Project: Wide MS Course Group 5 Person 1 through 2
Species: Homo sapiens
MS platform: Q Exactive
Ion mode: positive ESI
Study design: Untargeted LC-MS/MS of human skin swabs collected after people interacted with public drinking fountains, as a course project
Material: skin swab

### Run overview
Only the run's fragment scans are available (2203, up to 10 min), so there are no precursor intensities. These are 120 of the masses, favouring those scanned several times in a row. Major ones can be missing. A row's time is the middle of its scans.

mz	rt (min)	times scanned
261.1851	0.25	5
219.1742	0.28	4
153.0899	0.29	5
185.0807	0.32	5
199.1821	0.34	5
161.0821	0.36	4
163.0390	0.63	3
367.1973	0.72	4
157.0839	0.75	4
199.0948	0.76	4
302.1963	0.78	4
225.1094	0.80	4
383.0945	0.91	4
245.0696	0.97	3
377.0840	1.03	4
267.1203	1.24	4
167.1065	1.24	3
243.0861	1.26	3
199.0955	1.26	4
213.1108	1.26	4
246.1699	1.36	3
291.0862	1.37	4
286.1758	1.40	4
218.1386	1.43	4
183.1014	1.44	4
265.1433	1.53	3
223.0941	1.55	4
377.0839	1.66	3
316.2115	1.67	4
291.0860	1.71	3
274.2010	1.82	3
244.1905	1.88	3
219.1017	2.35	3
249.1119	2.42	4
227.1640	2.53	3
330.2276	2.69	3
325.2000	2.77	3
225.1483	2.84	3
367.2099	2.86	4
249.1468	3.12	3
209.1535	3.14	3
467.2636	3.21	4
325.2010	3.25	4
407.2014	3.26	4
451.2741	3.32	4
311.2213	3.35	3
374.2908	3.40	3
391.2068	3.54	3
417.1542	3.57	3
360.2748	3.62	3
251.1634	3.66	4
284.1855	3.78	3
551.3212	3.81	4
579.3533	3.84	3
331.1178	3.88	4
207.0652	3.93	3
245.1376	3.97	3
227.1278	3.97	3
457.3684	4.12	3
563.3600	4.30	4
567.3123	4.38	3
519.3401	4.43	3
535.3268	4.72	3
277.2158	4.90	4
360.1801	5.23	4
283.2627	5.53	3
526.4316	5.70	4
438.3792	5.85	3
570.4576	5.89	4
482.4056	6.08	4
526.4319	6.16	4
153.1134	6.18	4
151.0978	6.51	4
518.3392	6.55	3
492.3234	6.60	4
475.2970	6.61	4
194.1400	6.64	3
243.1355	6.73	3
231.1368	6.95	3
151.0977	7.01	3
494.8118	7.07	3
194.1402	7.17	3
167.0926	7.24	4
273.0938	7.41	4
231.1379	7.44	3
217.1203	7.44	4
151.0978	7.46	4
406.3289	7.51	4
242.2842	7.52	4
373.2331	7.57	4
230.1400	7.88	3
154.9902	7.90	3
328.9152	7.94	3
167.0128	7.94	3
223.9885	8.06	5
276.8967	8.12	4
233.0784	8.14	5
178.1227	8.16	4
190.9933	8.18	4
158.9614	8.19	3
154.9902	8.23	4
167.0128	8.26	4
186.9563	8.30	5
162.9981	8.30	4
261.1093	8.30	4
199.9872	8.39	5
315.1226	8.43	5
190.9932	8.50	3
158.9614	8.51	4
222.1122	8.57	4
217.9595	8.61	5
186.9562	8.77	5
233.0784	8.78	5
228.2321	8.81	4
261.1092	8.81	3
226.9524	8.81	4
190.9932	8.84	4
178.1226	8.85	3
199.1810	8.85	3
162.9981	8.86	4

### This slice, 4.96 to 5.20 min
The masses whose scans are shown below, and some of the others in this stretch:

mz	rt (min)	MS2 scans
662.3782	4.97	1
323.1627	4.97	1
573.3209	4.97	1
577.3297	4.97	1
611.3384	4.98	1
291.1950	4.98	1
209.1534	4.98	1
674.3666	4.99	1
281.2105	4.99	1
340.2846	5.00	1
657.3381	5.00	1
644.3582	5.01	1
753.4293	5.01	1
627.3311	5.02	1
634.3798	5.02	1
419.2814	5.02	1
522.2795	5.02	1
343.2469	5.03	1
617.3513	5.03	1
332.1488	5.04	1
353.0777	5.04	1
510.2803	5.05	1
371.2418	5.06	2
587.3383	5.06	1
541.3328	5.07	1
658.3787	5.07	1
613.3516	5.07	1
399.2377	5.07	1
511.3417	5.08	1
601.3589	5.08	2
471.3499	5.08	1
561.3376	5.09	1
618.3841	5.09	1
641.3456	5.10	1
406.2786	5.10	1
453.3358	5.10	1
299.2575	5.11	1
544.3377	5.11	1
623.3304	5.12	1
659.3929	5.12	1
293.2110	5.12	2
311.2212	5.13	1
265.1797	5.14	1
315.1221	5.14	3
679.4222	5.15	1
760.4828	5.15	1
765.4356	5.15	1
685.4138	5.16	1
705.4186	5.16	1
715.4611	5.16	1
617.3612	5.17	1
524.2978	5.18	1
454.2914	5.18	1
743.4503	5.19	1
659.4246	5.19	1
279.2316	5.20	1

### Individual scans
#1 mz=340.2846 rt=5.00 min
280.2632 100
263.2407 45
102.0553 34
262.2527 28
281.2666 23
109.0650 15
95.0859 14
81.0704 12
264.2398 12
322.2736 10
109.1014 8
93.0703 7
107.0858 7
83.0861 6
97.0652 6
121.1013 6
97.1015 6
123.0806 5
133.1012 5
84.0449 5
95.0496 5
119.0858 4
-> Ion formula C20H38NO3+; adduct and structure open.
Chance of each structure for C20H37NO3 [M+H]+: N-[(E,2S)-1-hydroxy-3-oxooctadec-4-en-2-yl]acetamide, CCCCCCCCCCCCCC=CC(=O)C(CO)NC(C)=O (19%) | not listed (81%)
Peak formulas, by exact mass: m/z 322.2736 C20H36NO2+ (loss of H2O) | m/z 280.2632 C18H34NO+ (loss of C2H4O2) | m/z 262.2527 C18H32N+ (loss of C2H6O3) | m/z 119.0858 C9H11+ | m/z 109.1014 C8H13+ | m/z 109.0650 C7H9O+ | m/z 107.0858 C8H11+ | m/z 102.0553 C4H8NO2+ | m/z 97.1015 C7H13+ | m/z 97.0652 C6H9O+ | m/z 95.0859 C7H11+ | m/z 95.0496 C6H7O+ | m/z 93.0703 C7H9+ | m/z 84.0449 C4H6NO+ | m/z 83.0861 C6H11+ | m/z 81.0704 C6H9+

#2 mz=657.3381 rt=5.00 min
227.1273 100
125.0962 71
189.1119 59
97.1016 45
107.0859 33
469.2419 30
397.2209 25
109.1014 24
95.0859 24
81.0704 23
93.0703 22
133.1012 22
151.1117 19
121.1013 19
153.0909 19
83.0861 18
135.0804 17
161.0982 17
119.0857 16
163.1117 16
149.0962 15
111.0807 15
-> Small ions: 163.1117 C11H15O+, 151.1117 C10H15O+, 149.0962 C10H13O+, 119.0857 C9H11+, 111.0807 C7H11O+, 109.1014 C8H13+, 107.0859 C8H11+, 97.1016 C7H13+, 95.0859 C7H11+, 93.0703 C7H9+, 83.0861 C6H11+, 81.0704 C6H9+. Formula candidates: C35H49N2O10+ 0.23. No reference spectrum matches.

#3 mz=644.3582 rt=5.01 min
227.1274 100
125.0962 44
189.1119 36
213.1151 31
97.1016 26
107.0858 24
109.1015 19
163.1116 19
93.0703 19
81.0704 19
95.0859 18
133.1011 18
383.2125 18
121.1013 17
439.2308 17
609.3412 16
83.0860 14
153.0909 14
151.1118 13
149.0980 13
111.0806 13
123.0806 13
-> Small ions: 163.1116 C11H15O+, 151.1118 C10H15O+, 111.0806 C7H11O+, 109.1015 C8H13+, 107.0858 C8H11+, 97.1016 C7H13+, 95.0859 C7H11+, 93.0703 C7H9+, 83.0860 C6H11+, 81.0704 C6H9+. No formula scored well. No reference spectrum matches.

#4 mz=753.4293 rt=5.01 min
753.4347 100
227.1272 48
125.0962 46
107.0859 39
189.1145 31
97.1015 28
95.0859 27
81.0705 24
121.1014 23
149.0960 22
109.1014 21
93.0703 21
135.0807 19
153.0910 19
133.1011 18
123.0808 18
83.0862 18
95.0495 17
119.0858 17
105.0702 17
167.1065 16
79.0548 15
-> Small ions: 149.0960 C10H13O+, 119.0858 C9H11+, 109.1014 C8H13+, 107.0859 C8H11+, 105.0702 C8H9+, 97.1015 C7H13+, 95.0859 C7H11+, 95.0495 C6H7O+, 93.0703 C7H9+, 83.0862 C6H11+, 81.0705 C6H9+, 79.0548 C6H7+. No formula scored well. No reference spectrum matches.

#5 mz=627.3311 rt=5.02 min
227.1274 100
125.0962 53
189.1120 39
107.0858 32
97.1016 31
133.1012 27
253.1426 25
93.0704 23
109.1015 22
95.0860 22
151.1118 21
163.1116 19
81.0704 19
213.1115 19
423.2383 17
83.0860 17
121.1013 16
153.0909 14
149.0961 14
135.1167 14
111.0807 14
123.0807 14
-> Small ions: 151.1118 C10H15O+, 149.0961 C10H13O+, 135.1167 C10H15+, 111.0807 C7H11O+, 109.1015 C8H13+, 107.0858 C8H11+, 97.1016 C7H13+, 95.0860 C7H11+, 93.0704 C7H9+, 83.0860 C6H11+, 81.0704 C6H9+. Formula candidates: C39H47O7+ 0.44. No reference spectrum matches.

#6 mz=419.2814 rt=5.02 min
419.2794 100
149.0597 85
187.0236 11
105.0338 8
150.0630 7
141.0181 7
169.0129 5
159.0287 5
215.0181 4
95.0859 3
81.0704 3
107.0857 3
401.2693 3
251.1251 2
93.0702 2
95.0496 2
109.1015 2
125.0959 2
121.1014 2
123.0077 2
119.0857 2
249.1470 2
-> Formula candidates: C22H43O5S+ 0.12. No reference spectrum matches.

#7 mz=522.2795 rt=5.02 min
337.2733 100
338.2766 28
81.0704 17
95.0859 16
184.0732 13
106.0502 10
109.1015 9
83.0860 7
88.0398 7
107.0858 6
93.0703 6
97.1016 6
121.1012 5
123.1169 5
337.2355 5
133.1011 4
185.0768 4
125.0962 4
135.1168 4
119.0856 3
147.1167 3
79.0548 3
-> Likely the lipid LPS 18:2 (C24H44NO9P, [M+H]+).
Peak formulas, by exact mass: m/z 337.2733 C21H37O3+ (loss of C3H8NO6P) | m/z 184.0732 C5H15NO4P+ | m/z 123.1169 C9H15+ | m/z 109.1015 C8H13+ | m/z 107.0858 C8H11+ | m/z 106.0502 C3H8NO3+ | m/z 97.1016 C7H13+ | m/z 95.0859 C7H11+ | m/z 93.0703 C7H9+ | m/z 88.0398 C3H6NO2+ | m/z 83.0860 C6H11+ | m/z 81.0704 C6H9+

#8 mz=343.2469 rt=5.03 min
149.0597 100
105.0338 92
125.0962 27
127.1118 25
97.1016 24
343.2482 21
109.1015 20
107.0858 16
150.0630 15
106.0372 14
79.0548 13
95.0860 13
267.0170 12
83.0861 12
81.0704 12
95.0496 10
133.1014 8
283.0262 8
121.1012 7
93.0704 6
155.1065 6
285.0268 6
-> Likely formula C19H34O5 ([M+H]+, ion C19H35O5+).
Peak formulas, by exact mass: m/z 343.2482 C19H35O5+ precursor | m/z 155.1065 C9H15O2+ (loss of C10H20O3) | m/z 149.0597 C9H9O2+ | m/z 127.1118 C8H15O+ | m/z 109.1015 C8H13+ | m/z 107.0858 C8H11+ | m/z 105.0338 C7H5O+ | m/z 97.1016 C7H13+ | m/z 95.0860 C7H11+ | m/z 95.0496 C6H7O+ | m/z 93.0704 C7H9+ | m/z 83.0861 C6H11+ | m/z 81.0704 C6H9+ | m/z 79.0548 C6H7+

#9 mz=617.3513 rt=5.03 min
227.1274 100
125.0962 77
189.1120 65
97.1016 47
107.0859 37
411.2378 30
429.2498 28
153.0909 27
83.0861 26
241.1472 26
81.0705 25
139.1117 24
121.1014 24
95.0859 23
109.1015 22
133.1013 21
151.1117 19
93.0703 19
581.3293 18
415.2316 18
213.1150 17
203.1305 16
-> Ion formula probably C31H53O12+.
Peak formulas, by exact mass: m/z 429.2498 C22H37O8+ (loss of C9H16O4) | m/z 415.2316 C21H35O8+ | m/z 411.2378 C22H35O7+ | m/z 227.1274 C12H19O4+ | m/z 189.1120 C9H17O4+ | m/z 153.0909 C9H13O2+ | m/z 151.1117 C10H15O+ | m/z 139.1117 C9H15O+ | m/z 109.1015 C8H13+ | m/z 107.0859 C8H11+ | m/z 97.1016 C7H13+ | m/z 95.0859 C7H11+ | m/z 93.0703 C7H9+ | m/z 83.0861 C6H11+ | m/z 81.0705 C6H9+

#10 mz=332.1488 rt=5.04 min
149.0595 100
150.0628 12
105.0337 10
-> C18H18O5, seen as [M+NH4]+; assigned to Diethylene glycol dibenzoate, O=C(OCCOCCOC(=O)c1ccccc1)c1ccccc1. Class: Benzene and substituted derivatives.
Chance of each structure for C18H18O5 [M+NH4]+: Diethylene glycol dibenzoate, O=C(OCCOCCOC(=O)c1ccccc1)c1ccccc1 (97%) | not listed (3%)
Peak formulas, by exact mass: m/z 149.0595 C9H9O2+ (loss of C9H13NO3) | m/z 105.0337 C7H5O+ benzoyl

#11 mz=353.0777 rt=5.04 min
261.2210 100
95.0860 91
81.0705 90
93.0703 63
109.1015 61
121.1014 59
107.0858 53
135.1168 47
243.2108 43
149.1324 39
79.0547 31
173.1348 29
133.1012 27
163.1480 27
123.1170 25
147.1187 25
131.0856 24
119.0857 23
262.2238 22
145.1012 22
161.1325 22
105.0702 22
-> Elutes with scan 10, and together they fit one molecule, C18H18O5, as [M+NH4]+ there and [M+K]+ here. From this scan alone: Small ions: 161.1325 C12H17+, 149.1324 C11H17+, 145.1012 C11H13+, 135.1168 C10H15+, 131.0856 C10H11+, 123.1170 C9H15+, 119.0857 C9H11+, 109.1015 C8H13+, 107.0858 C8H11+, 105.0702 C8H9+, 95.0860 C7H11+, 93.0703 C7H9+, 81.0705 C6H9+, 79.0547 C6H7+. No formula scored well. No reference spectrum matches.

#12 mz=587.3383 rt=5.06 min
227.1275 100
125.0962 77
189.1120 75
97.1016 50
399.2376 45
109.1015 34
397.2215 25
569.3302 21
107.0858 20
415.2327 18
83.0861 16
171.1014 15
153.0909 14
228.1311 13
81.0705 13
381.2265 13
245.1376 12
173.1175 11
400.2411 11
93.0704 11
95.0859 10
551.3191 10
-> Losses from the precursor: 2 H2O to 551.3191. Small ions: 173.1175 C9H17O3+, 109.1015 C8H13+, 107.0858 C8H11+, 97.1016 C7H13+, 95.0859 C7H11+, 93.0704 C7H9+, 83.0861 C6H11+, 81.0705 C6H9+. Formula candidates: C28H52NaO11+ 0.08. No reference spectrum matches.

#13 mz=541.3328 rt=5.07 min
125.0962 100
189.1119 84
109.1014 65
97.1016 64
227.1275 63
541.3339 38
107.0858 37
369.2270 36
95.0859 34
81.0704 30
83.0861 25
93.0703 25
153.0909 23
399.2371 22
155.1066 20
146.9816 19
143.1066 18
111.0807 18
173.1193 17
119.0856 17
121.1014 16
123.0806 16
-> Formula candidates: C24H49N2O11+ 0.84; C27H50NaO9+ 0.10. Assuming C24H49N2O11+: assigned product ions: 399.2371 C21H35O7+, 227.1275 C12H19O4+, 189.1119 C9H17O4+, 155.1066 C9H15O2+, 153.0909 C9H13O2+, 143.1066 C8H15O2+, 119.0856 C9H11+, 111.0807 C7H11O+, 109.1014 C8H13+, 107.0858 C8H11+, 97.1016 C7H13+, 95.0859 C7H11+, 93.0703 C7H9+, 83.0861 C6H11+, 81.0704 C6H9+. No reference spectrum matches.

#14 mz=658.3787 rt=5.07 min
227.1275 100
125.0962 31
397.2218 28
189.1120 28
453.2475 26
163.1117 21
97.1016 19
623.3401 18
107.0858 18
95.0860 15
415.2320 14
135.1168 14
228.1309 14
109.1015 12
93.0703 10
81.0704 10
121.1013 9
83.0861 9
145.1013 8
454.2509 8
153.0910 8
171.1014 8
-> Losses from the precursor: H2O + NH3 to 623.3401. Formula candidates: C33H56NO12+ 0.64. If right, neutral C33H52O12, [M+NH4]+. Assuming C33H56NO12+: peaks explained: 623.3401 C33H51O11+, 453.2475 C24H37O8+, 415.2320 C21H35O8+, 397.2218 C21H33O7+, 227.1275 C12H19O4+, 189.1120 C9H17O4+, 171.1014 C9H15O3+, 163.1117 C11H15O+, 153.0910 C9H13O2+, 145.1013 C11H13+, 135.1168 C10H15+, 109.1015 C8H13+, 107.0858 C8H11+, 97.1016 C7H13+, 95.0860 C7H11+, 93.0703 C7H9+, 83.0861 C6H11+, 81.0704 C6H9+. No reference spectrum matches.

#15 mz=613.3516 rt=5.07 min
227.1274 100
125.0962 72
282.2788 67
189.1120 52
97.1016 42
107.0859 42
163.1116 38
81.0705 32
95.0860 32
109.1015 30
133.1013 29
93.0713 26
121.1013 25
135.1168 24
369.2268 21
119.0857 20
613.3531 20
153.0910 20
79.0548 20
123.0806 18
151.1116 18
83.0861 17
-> Small ions: 163.1116 C11H15O+, 151.1116 C10H15O+, 135.1168 C10H15+, 119.0857 C9H11+, 109.1015 C8H13+, 107.0859 C8H11+, 97.1016 C7H13+, 95.0860 C7H11+, 83.0861 C6H11+, 81.0705 C6H9+, 79.0548 C6H7+. No formula scored well. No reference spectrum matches.

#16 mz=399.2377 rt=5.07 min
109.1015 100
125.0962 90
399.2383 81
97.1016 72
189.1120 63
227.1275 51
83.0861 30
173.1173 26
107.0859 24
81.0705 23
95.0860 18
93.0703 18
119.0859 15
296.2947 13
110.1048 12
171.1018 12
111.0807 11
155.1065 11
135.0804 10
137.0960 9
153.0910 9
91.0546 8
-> Likely formula C21H34O7 ([M+H]+, ion C21H35O7+).
Peak formulas, by exact mass: m/z 399.2383 C21H35O7+ precursor | m/z 227.1275 C12H19O4+ (loss of C9H16O3) | m/z 189.1120 C9H17O4+ | m/z 173.1173 C9H17O3+ | m/z 171.1018 C9H15O3+ | m/z 155.1065 C9H15O2+ | m/z 153.0910 C9H13O2+ | m/z 137.0960 C9H13O+ | m/z 119.0859 C9H11+ | m/z 111.0807 C7H11O+ | m/z 109.1015 C8H13+ | m/z 107.0859 C8H11+ | m/z 97.1016 C7H13+ | m/z 95.0860 C7H11+ | m/z 93.0703 C7H9+ | m/z 91.0546 C7H7+ | m/z 83.0861 C6H11+ | m/z 81.0705 C6H9+

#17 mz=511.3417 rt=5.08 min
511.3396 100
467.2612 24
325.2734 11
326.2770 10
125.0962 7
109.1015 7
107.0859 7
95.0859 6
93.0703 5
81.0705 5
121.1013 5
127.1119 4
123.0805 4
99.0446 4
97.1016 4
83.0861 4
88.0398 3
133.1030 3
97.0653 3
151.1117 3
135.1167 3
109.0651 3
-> Ion formula probably C30H48NaO5+.
Peak formulas, by exact mass: m/z 511.3396 C30H48NaO5+ precursor | m/z 325.2734 C20H37O3+ (loss of C10H11NaO2) | m/z 151.1117 C10H15O+ | m/z 135.1167 C10H15+ | m/z 127.1119 C8H15O+ | m/z 109.1015 C8H13+ | m/z 109.0651 C7H9O+ | m/z 107.0859 C8H11+ | m/z 99.0446 C5H7O2+ | m/z 97.1016 C7H13+ | m/z 97.0653 C6H9O+ | m/z 95.0859 C7H11+ | m/z 93.0703 C7H9+ | m/z 83.0861 C6H11+ | m/z 81.0705 C6H9+

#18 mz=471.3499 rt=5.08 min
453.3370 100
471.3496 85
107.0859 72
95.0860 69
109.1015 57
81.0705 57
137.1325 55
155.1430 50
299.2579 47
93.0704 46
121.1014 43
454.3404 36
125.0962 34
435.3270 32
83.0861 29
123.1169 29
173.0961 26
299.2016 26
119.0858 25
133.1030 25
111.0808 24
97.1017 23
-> Small ions: 155.1430 C10H19O+, 137.1325 C10H17+, 123.1169 C9H15+, 119.0858 C9H11+, 111.0808 C7H11O+, 109.1015 C8H13+, 107.0859 C8H11+, 97.1017 C7H13+, 95.0860 C7H11+, 93.0704 C7H9+, 83.0861 C6H11+, 81.0705 C6H9+. No formula scored well. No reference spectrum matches.

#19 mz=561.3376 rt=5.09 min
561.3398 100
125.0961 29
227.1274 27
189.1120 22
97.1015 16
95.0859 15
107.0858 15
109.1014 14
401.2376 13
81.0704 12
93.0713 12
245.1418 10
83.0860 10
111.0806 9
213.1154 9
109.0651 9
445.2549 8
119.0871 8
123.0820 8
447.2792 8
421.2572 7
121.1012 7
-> Small ions: 111.0806 C7H11O+, 109.1014 C8H13+, 109.0651 C7H9O+, 107.0858 C8H11+, 97.1015 C7H13+, 95.0859 C7H11+, 83.0860 C6H11+, 81.0704 C6H9+. No formula scored well. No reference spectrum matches.

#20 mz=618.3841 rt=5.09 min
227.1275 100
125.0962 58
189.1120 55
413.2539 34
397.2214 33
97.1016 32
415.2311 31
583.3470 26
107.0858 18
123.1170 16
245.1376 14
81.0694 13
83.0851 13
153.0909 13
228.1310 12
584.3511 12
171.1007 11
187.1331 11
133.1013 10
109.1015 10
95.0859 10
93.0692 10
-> Ion formula probably C31H56NO11+.
Peak formulas, by exact mass: m/z 583.3470 C31H51O10+ (loss of H2O + NH3) | m/z 415.2311 C21H35O8+ | m/z 413.2539 C22H37O7+ | m/z 397.2214 C21H33O7+ | m/z 245.1376 C12H21O5+ | m/z 227.1275 C12H19O4+ | m/z 189.1120 C9H17O4+ | m/z 187.1331 C10H19O3+ | m/z 171.1007 C9H15O3+ | m/z 153.0909 C9H13O2+ | m/z 123.1170 C9H15+ | m/z 109.1015 C8H13+ | m/z 107.0858 C8H11+ | m/z 97.1016 C7H13+ | m/z 95.0859 C7H11+ | m/z 93.0692 C7H9+ | m/z 83.0851 C6H11+ | m/z 81.0694 C6H9+

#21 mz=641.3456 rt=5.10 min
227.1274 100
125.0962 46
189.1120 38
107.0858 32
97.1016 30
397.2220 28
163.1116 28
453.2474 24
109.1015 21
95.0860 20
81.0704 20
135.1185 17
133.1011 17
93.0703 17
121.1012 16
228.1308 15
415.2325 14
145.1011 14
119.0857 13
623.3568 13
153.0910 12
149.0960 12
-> Small ions: 163.1116 C11H15O+, 149.0960 C10H13O+, 145.1011 C11H13+, 119.0857 C9H11+, 109.1015 C8H13+, 107.0858 C8H11+, 97.1016 C7H13+, 95.0860 C7H11+, 93.0703 C7H9+, 81.0704 C6H9+. No formula scored well. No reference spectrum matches.

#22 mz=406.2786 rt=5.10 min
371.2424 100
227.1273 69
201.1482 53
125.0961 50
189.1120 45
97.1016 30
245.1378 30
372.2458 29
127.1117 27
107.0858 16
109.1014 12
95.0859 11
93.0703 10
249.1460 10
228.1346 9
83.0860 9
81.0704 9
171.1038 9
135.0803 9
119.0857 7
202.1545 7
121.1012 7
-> Ion formula probably C20H40NO7+.
Peak formulas, by exact mass: m/z 371.2424 C20H35O6+ (loss of H2O + NH3) | m/z 245.1378 C12H21O5+ (loss of C8H19NO2) | m/z 201.1482 C11H21O3+ | m/z 189.1120 C9H17O4+ | m/z 127.1117 C8H15O+ | m/z 119.0857 C9H11+ | m/z 109.1014 C8H13+ | m/z 107.0858 C8H11+ | m/z 97.1016 C7H13+ | m/z 95.0859 C7H11+ | m/z 93.0703 C7H9+ | m/z 83.0860 C6H11+ | m/z 81.0704 C6H9+

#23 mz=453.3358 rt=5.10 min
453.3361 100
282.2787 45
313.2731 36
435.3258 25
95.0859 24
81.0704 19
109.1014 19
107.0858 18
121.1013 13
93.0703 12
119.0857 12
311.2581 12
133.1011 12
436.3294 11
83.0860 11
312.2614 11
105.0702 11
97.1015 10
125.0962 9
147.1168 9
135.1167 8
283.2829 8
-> Ion formula probably C30H45O3+.
Peak formulas, by exact mass: m/z 453.3361 C30H45O3+ precursor | m/z 435.3258 C30H43O2+ (loss of H2O) | m/z 313.2731 C19H37O3+ (loss of C11H8) | m/z 311.2581 C19H35O3+ (loss of C11H10) | m/z 147.1168 C11H15+ | m/z 135.1167 C10H15+ | m/z 119.0857 C9H11+ | m/z 109.1014 C8H13+ | m/z 107.0858 C8H11+ | m/z 105.0702 C8H9+ | m/z 97.1015 C7H13+ | m/z 95.0859 C7H11+ | m/z 93.0703 C7H9+ | m/z 83.0860 C6H11+ | m/z 81.0704 C6H9+

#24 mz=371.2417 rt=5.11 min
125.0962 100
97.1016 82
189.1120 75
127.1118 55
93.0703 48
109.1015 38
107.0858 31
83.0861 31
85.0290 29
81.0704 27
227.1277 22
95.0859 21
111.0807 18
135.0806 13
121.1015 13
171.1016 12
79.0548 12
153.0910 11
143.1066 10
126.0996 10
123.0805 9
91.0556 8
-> Formula candidates: C20H35O6+ 0.57. If right, neutral C20H34O6, [M+H]+. Assuming C20H35O6+: peaks explained: 227.1277 C12H19O4+, 189.1120 C9H17O4+, 171.1016 C9H15O3+, 153.0910 C9H13O2+, 143.1066 C8H15O2+, 127.1118 C8H15O+, 111.0807 C7H11O+, 109.1015 C8H13+, 107.0858 C8H11+, 97.1016 C7H13+, 95.0859 C7H11+, 93.0703 C7H9+, 85.0290 C4H5O2+, 83.0861 C6H11+, 81.0704 C6H9+, 79.0548 C6H7+. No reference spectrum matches. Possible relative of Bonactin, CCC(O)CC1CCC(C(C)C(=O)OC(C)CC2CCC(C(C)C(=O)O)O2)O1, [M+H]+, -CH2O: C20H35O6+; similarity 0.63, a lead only.

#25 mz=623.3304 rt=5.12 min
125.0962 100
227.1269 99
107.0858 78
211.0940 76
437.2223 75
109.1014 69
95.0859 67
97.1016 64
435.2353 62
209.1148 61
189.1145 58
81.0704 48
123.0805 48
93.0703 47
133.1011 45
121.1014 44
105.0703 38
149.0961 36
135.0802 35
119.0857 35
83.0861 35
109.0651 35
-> Small ions: 149.0961 C10H13O+, 119.0857 C9H11+, 109.1014 C8H13+, 109.0651 C7H9O+, 107.0858 C8H11+, 105.0703 C8H9+, 97.1016 C7H13+, 95.0859 C7H11+, 93.0703 C7H9+, 83.0861 C6H11+, 81.0704 C6H9+. No formula scored well. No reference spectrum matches.

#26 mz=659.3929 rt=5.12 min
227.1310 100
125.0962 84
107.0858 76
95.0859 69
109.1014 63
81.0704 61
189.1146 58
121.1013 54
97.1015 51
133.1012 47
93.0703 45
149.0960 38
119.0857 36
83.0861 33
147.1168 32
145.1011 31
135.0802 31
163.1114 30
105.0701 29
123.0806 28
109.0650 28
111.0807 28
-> Small ions: 149.0960 C10H13O+, 147.1168 C11H15+, 145.1011 C11H13+, 119.0857 C9H11+, 111.0807 C7H11O+, 109.1014 C8H13+, 109.0650 C7H9O+, 107.0858 C8H11+, 105.0701 C8H9+, 97.1015 C7H13+, 95.0859 C7H11+, 93.0703 C7H9+, 83.0861 C6H11+, 81.0704 C6H9+. No formula scored well. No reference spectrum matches.

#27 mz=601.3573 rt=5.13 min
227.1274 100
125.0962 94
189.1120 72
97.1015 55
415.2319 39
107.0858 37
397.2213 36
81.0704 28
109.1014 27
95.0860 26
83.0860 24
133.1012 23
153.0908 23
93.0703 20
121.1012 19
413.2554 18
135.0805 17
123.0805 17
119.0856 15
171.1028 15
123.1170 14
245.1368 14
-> Ion formula probably C31H53O11+. Another ion of the same compound would help confirm this.
Peak formulas, by exact mass: m/z 415.2319 C21H35O8+ (loss of C10H18O3) | m/z 413.2554 C22H37O7+ (loss of C9H16O4) | m/z 397.2213 C21H33O7+ | m/z 227.1274 C12H19O4+ | m/z 189.1120 C9H17O4+ | m/z 153.0908 C9H13O2+ | m/z 123.1170 C9H15+ | m/z 119.0856 C9H11+ | m/z 109.1014 C8H13+ | m/z 107.0858 C8H11+ | m/z 97.1015 C7H13+ | m/z 95.0860 C7H11+ | m/z 93.0703 C7H9+ | m/z 83.0860 C6H11+ | m/z 81.0704 C6H9+

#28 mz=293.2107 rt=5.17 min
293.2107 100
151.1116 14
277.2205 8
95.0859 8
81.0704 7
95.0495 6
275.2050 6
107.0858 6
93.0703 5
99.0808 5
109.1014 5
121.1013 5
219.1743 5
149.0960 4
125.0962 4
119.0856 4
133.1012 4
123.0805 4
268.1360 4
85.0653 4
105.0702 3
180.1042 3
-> Small ions: 151.1116 C10H15O+, 149.0960 C10H13O+, 119.0856 C9H11+, 109.1014 C8H13+, 107.0858 C8H11+, 105.0702 C8H9+, 99.0808 C6H11O+, 95.0859 C7H11+, 95.0495 C6H7O+, 93.0703 C7H9+, 85.0653 C5H9O+, 81.0704 C6H9+. No formula scored well. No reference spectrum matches.

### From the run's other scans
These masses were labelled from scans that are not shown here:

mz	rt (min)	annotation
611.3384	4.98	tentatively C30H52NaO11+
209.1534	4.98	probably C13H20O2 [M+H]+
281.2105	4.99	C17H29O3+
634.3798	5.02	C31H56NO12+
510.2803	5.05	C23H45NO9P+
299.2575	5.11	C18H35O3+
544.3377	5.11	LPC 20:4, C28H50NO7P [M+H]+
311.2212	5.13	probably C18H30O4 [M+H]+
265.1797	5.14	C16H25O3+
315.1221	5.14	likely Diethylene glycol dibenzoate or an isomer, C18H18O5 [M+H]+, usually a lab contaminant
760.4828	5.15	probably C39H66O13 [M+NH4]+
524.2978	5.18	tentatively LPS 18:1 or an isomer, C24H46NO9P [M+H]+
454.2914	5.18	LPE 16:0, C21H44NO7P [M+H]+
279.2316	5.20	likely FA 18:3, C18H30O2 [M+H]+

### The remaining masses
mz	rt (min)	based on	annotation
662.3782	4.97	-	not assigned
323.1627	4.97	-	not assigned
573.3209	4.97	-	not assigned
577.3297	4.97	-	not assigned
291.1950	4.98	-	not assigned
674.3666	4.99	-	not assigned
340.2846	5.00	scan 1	C20H38NO3+
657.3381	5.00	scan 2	not assigned
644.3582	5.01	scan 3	not assigned
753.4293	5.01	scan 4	not assigned
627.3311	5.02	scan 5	not assigned
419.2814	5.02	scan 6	not assigned
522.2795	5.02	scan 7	likely LPS 18:2, C24H44NO9P [M+H]+
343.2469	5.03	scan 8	probably C19H34O5 [M+H]+
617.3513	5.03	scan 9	tentatively C31H53O12+
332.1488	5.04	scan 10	Diethylene glycol dibenzoate, C18H18O5 [M+NH4]+, usually a lab contaminant
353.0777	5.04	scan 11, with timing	probably [M+K]+ of the molecule that gives 332.1488 (Diethylene glycol dibenzoate), usually a lab contaminant
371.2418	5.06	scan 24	not assigned
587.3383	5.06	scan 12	not assigned
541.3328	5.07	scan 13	not assigned
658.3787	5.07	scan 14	not assigned
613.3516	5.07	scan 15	not assigned
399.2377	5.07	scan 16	probably C21H34O7 [M+H]+
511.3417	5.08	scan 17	tentatively C30H48NaO5+
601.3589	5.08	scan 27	tentatively C31H53O11+
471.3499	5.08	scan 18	not assigned
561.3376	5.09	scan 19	not assigned
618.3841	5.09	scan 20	tentatively C31H56NO11+
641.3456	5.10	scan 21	not assigned
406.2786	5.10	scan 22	tentatively C20H40NO7+
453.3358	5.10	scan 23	tentatively C30H45O3+
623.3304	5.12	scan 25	not assigned
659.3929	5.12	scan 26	not assigned
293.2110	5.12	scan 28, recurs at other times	not assigned (perhaps background, or a peak's tail)
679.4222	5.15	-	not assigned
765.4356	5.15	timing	probably [M+Na]+ of the molecule that gives 760.4828 (C39H66O13)
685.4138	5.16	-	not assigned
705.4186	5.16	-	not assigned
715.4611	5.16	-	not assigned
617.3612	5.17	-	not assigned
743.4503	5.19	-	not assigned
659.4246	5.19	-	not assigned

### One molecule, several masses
- At 5.04 min, 2 masses probably come from one molecule, Diethylene glycol dibenzoate (C18H18O5), usually a lab contaminant: 332.1488 [M+NH4]+ and 353.0777 [M+K]+.
- At 5.15 min, 2 masses probably come from one molecule, C39H66O13: 760.4828 [M+NH4]+ and 765.4356 [M+Na]+.